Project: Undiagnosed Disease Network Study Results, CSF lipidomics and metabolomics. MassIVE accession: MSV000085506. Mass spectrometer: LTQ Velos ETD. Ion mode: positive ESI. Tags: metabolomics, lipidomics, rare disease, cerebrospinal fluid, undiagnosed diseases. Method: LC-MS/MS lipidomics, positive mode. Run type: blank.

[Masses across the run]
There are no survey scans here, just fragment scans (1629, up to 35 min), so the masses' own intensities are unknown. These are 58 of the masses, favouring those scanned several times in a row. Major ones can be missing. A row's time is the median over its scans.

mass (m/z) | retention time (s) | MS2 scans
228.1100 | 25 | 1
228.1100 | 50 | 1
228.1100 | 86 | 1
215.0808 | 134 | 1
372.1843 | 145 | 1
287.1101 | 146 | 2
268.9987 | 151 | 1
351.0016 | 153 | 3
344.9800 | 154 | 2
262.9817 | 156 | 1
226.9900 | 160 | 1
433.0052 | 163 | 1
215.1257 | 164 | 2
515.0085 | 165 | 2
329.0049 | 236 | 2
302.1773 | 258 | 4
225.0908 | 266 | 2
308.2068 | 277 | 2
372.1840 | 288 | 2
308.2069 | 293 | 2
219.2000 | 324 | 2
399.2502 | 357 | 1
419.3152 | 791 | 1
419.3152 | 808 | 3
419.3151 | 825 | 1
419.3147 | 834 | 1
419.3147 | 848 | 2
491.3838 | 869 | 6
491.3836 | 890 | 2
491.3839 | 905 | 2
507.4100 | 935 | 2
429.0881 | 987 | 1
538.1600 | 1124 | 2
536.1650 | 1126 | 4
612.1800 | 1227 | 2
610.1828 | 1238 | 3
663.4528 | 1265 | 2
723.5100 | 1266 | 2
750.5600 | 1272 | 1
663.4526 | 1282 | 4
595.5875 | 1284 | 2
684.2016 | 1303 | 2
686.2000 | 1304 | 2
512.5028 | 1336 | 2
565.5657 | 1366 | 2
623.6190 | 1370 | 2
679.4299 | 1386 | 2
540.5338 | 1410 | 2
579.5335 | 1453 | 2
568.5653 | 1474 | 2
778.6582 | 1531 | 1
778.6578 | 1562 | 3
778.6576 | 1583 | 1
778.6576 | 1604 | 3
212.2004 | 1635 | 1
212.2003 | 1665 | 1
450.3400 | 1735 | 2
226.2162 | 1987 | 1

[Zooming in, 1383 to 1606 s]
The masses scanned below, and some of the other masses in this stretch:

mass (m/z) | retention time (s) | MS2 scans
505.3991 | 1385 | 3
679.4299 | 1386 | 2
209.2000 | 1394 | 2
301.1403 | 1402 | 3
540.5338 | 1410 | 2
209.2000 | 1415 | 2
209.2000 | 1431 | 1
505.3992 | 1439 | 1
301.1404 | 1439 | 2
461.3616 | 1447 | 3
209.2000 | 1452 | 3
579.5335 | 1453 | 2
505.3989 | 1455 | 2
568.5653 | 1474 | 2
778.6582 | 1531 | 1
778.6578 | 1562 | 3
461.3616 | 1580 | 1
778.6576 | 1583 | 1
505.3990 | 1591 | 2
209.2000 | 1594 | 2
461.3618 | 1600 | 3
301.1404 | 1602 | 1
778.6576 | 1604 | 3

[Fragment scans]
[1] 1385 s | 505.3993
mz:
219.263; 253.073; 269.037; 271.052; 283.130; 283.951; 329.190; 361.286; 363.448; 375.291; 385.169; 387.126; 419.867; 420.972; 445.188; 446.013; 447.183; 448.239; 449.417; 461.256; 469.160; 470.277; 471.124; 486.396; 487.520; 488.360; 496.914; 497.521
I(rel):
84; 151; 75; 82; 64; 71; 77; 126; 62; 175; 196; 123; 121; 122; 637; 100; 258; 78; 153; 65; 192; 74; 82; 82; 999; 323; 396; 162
Tentative composition C30H53N2O4+. A better scan would help confirm this.

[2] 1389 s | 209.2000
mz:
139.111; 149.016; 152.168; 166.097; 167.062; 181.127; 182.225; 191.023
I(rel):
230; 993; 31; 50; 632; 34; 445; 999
Tentative composition C13H25N2+. A better scan would help confirm this. Some main peaks are unassigned, so the spectrum may be mixed.

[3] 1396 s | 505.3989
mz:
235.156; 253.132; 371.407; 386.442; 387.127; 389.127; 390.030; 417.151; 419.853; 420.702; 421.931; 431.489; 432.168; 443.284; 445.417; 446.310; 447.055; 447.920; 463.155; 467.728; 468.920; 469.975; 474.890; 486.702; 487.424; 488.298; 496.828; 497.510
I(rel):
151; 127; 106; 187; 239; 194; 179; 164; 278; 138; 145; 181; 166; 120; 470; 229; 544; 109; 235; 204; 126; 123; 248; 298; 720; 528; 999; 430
Tentative composition C30H53N2O4+. A better scan would help confirm this.

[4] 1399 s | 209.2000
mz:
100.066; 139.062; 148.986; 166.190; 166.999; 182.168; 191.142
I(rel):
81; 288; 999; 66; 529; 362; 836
Tentative composition C13H25N2+. A better scan would help confirm this. Some main peaks are unassigned, so the spectrum may be mixed.

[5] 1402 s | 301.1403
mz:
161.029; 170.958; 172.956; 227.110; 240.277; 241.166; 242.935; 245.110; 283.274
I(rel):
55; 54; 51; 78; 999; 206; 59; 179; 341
Tentative composition C16H22NaO4+. A better scan would help confirm this.

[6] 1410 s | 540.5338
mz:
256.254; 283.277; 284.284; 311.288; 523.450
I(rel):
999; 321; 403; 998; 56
Composition C34H70NO3+; not identified further. A better scan would help confirm this.

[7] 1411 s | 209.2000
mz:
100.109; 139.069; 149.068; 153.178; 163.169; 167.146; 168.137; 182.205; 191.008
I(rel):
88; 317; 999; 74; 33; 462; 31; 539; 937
Composition C13H25N2+; not identified further. A better scan would help confirm this. Some main peaks are unassigned, so the spectrum may be mixed.

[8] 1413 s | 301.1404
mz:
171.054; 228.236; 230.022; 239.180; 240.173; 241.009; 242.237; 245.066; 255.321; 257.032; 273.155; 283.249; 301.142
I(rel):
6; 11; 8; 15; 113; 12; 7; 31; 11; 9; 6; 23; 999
Tentative composition C16H22NaO4+. A better scan would help confirm this.

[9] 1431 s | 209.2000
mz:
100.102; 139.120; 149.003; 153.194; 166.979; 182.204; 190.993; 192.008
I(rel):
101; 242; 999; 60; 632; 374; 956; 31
Tentative composition C13H25N2+. A better scan would help confirm this. Some main peaks are unassigned, so the spectrum may be mixed.

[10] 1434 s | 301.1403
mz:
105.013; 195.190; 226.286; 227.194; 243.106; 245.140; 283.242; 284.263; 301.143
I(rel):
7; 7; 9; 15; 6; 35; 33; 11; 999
Tentative composition C16H22NaO4+. A better scan would help confirm this.

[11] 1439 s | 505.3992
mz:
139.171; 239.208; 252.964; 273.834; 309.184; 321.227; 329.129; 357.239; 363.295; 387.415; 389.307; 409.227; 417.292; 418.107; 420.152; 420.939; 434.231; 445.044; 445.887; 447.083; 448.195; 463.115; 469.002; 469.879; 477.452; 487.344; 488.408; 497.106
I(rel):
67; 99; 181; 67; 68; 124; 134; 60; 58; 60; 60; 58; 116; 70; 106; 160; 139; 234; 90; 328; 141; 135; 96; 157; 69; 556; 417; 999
Tentative composition C30H53N2O4+. A better scan would help confirm this. Some main peaks are unassigned, so the spectrum may be mixed.

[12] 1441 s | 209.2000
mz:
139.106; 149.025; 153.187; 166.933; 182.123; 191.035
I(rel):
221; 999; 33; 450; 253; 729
Tentative composition C13H25N2+. A better scan would help confirm this. Some main peaks are unassigned, so the spectrum may be mixed.

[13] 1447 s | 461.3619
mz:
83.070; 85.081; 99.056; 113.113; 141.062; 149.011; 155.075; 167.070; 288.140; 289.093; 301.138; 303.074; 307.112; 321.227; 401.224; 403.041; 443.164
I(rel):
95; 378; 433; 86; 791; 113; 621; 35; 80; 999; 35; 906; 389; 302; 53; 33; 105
Tentative composition C29H49O4+. A better scan would help confirm this. Some main peaks are unassigned, so the spectrum may be mixed.

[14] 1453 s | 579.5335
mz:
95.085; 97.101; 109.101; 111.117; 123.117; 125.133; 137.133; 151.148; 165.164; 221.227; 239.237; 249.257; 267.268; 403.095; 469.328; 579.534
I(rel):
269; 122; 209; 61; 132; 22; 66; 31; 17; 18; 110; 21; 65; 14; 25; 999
Tentative composition C37H71O4+.
Fragment ions: 95.085 C7H11+; 97.101 C7H13+; 109.101 C8H13+; 111.117 C8H15+; 123.117 C9H15+; 125.133 C9H17+; 137.133 C10H17+; 151.148 C11H19+; 165.164 C12H21+; 221.227 C16H29+; 239.237 C16H31O+; 249.257 C18H33+; 267.268 C18H35O+; 579.534 C37H71O4+ (precursor)

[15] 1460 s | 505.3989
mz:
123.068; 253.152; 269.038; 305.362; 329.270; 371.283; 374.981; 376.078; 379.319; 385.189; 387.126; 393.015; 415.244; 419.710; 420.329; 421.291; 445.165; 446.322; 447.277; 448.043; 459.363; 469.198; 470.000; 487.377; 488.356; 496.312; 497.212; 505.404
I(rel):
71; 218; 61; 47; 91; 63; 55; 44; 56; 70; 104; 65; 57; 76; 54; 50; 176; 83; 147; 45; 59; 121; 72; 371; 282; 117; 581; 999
Tentative composition C30H53N2O4+. A better scan would help confirm this.

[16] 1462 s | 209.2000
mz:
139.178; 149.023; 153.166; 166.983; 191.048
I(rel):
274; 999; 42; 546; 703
Tentative composition C13H25N2+. A better scan would help confirm this. Some main peaks are unassigned, so the spectrum may be mixed.

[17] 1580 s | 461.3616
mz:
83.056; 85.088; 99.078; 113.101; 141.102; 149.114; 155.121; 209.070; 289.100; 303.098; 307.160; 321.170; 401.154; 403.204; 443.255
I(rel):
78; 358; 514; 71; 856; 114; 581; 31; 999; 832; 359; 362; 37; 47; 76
Tentative composition C29H49O4+. Another ion of the same compound would help confirm this. Some main peaks are unassigned, so the spectrum may be mixed.

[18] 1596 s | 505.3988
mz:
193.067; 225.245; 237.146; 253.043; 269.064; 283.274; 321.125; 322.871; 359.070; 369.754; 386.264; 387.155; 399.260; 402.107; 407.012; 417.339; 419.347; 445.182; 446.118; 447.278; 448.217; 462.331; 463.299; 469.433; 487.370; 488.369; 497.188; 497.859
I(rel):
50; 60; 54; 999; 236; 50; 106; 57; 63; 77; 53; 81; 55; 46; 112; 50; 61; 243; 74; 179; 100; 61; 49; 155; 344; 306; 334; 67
Tentative composition C30H53N2O4+. A better scan would help confirm this.

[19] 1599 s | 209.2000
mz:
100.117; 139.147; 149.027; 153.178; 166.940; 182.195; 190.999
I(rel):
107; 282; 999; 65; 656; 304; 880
Tentative composition C13H25N2+. A better scan would help confirm this. Some main peaks are unassigned, so the spectrum may be mixed.

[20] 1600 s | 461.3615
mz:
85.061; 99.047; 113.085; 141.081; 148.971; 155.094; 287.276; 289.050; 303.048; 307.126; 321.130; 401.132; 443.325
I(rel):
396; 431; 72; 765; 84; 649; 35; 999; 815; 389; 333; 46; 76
Tentative composition C29H49O4+. A better scan would help confirm this. Some main peaks are unassigned, so the spectrum may be mixed.

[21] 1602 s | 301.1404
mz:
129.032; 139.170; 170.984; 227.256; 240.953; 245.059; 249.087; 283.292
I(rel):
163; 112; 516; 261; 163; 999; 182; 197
Composition C16H22NaO4+; not identified further. Another ion of the same compound would help confirm this.

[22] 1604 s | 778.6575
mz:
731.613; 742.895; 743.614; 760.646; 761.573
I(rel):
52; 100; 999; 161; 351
A weak lead: HexCer 41:2;O2, C47H89NO8, [M+H-H2O]+. A better scan would help confirm this. (p = 0.62).
Fragment ions: 743.614 C47H83O6+ (loss of H2O + NH3); 760.646 C47H86NO6+ (loss of H2O)

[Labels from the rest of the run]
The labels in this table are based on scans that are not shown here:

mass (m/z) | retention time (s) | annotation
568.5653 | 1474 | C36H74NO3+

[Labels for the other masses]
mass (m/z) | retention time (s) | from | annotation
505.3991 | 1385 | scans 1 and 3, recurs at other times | tentatively C30H53N2O4+ (perhaps background, or a peak's tail)
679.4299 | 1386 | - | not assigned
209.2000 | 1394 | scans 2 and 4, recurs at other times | tentatively C13H25N2+ (the spectrum may be mixed) (perhaps background, or a peak's tail)
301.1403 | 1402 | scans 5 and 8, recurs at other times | tentatively C16H22NaO4+ (perhaps background, or a peak's tail)
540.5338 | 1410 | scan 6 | probably C34H70NO3+
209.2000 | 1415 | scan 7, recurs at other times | probably C13H25N2+ (the spectrum may be mixed) (perhaps background, or a peak's tail)
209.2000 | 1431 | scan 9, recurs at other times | tentatively C13H25N2+ (the spectrum may be mixed) (perhaps background, or a peak's tail)
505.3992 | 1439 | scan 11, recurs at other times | tentatively C30H53N2O4+ (the spectrum may be mixed) (perhaps background, or a peak's tail)
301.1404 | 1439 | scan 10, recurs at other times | tentatively C16H22NaO4+ (perhaps background, or a peak's tail)
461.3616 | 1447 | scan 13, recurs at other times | tentatively C29H49O4+ (the spectrum may be mixed) (perhaps background, or a peak's tail)
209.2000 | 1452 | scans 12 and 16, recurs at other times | tentatively C13H25N2+ (the spectrum may be mixed) (perhaps background, or a peak's tail)
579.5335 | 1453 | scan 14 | tentatively C37H71O4+
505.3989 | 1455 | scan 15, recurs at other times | tentatively C30H53N2O4+ (perhaps background, or a peak's tail)
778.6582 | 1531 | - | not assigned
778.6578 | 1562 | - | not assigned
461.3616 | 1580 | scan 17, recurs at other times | tentatively C29H49O4+ (the spectrum may be mixed) (perhaps background, or a peak's tail)
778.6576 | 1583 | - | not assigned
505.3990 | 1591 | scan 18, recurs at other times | tentatively C30H53N2O4+ (perhaps background, or a peak's tail)
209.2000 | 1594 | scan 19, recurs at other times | tentatively C13H25N2+ (the spectrum may be mixed) (perhaps background, or a peak's tail)
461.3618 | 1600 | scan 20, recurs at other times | tentatively C29H49O4+ (the spectrum may be mixed) (perhaps background, or a peak's tail)
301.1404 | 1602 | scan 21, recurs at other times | probably C16H22NaO4+ (perhaps background, or a peak's tail)
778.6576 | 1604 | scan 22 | tentatively HexCer 41:2;O2, C47H89NO8 [M+H-H2O]+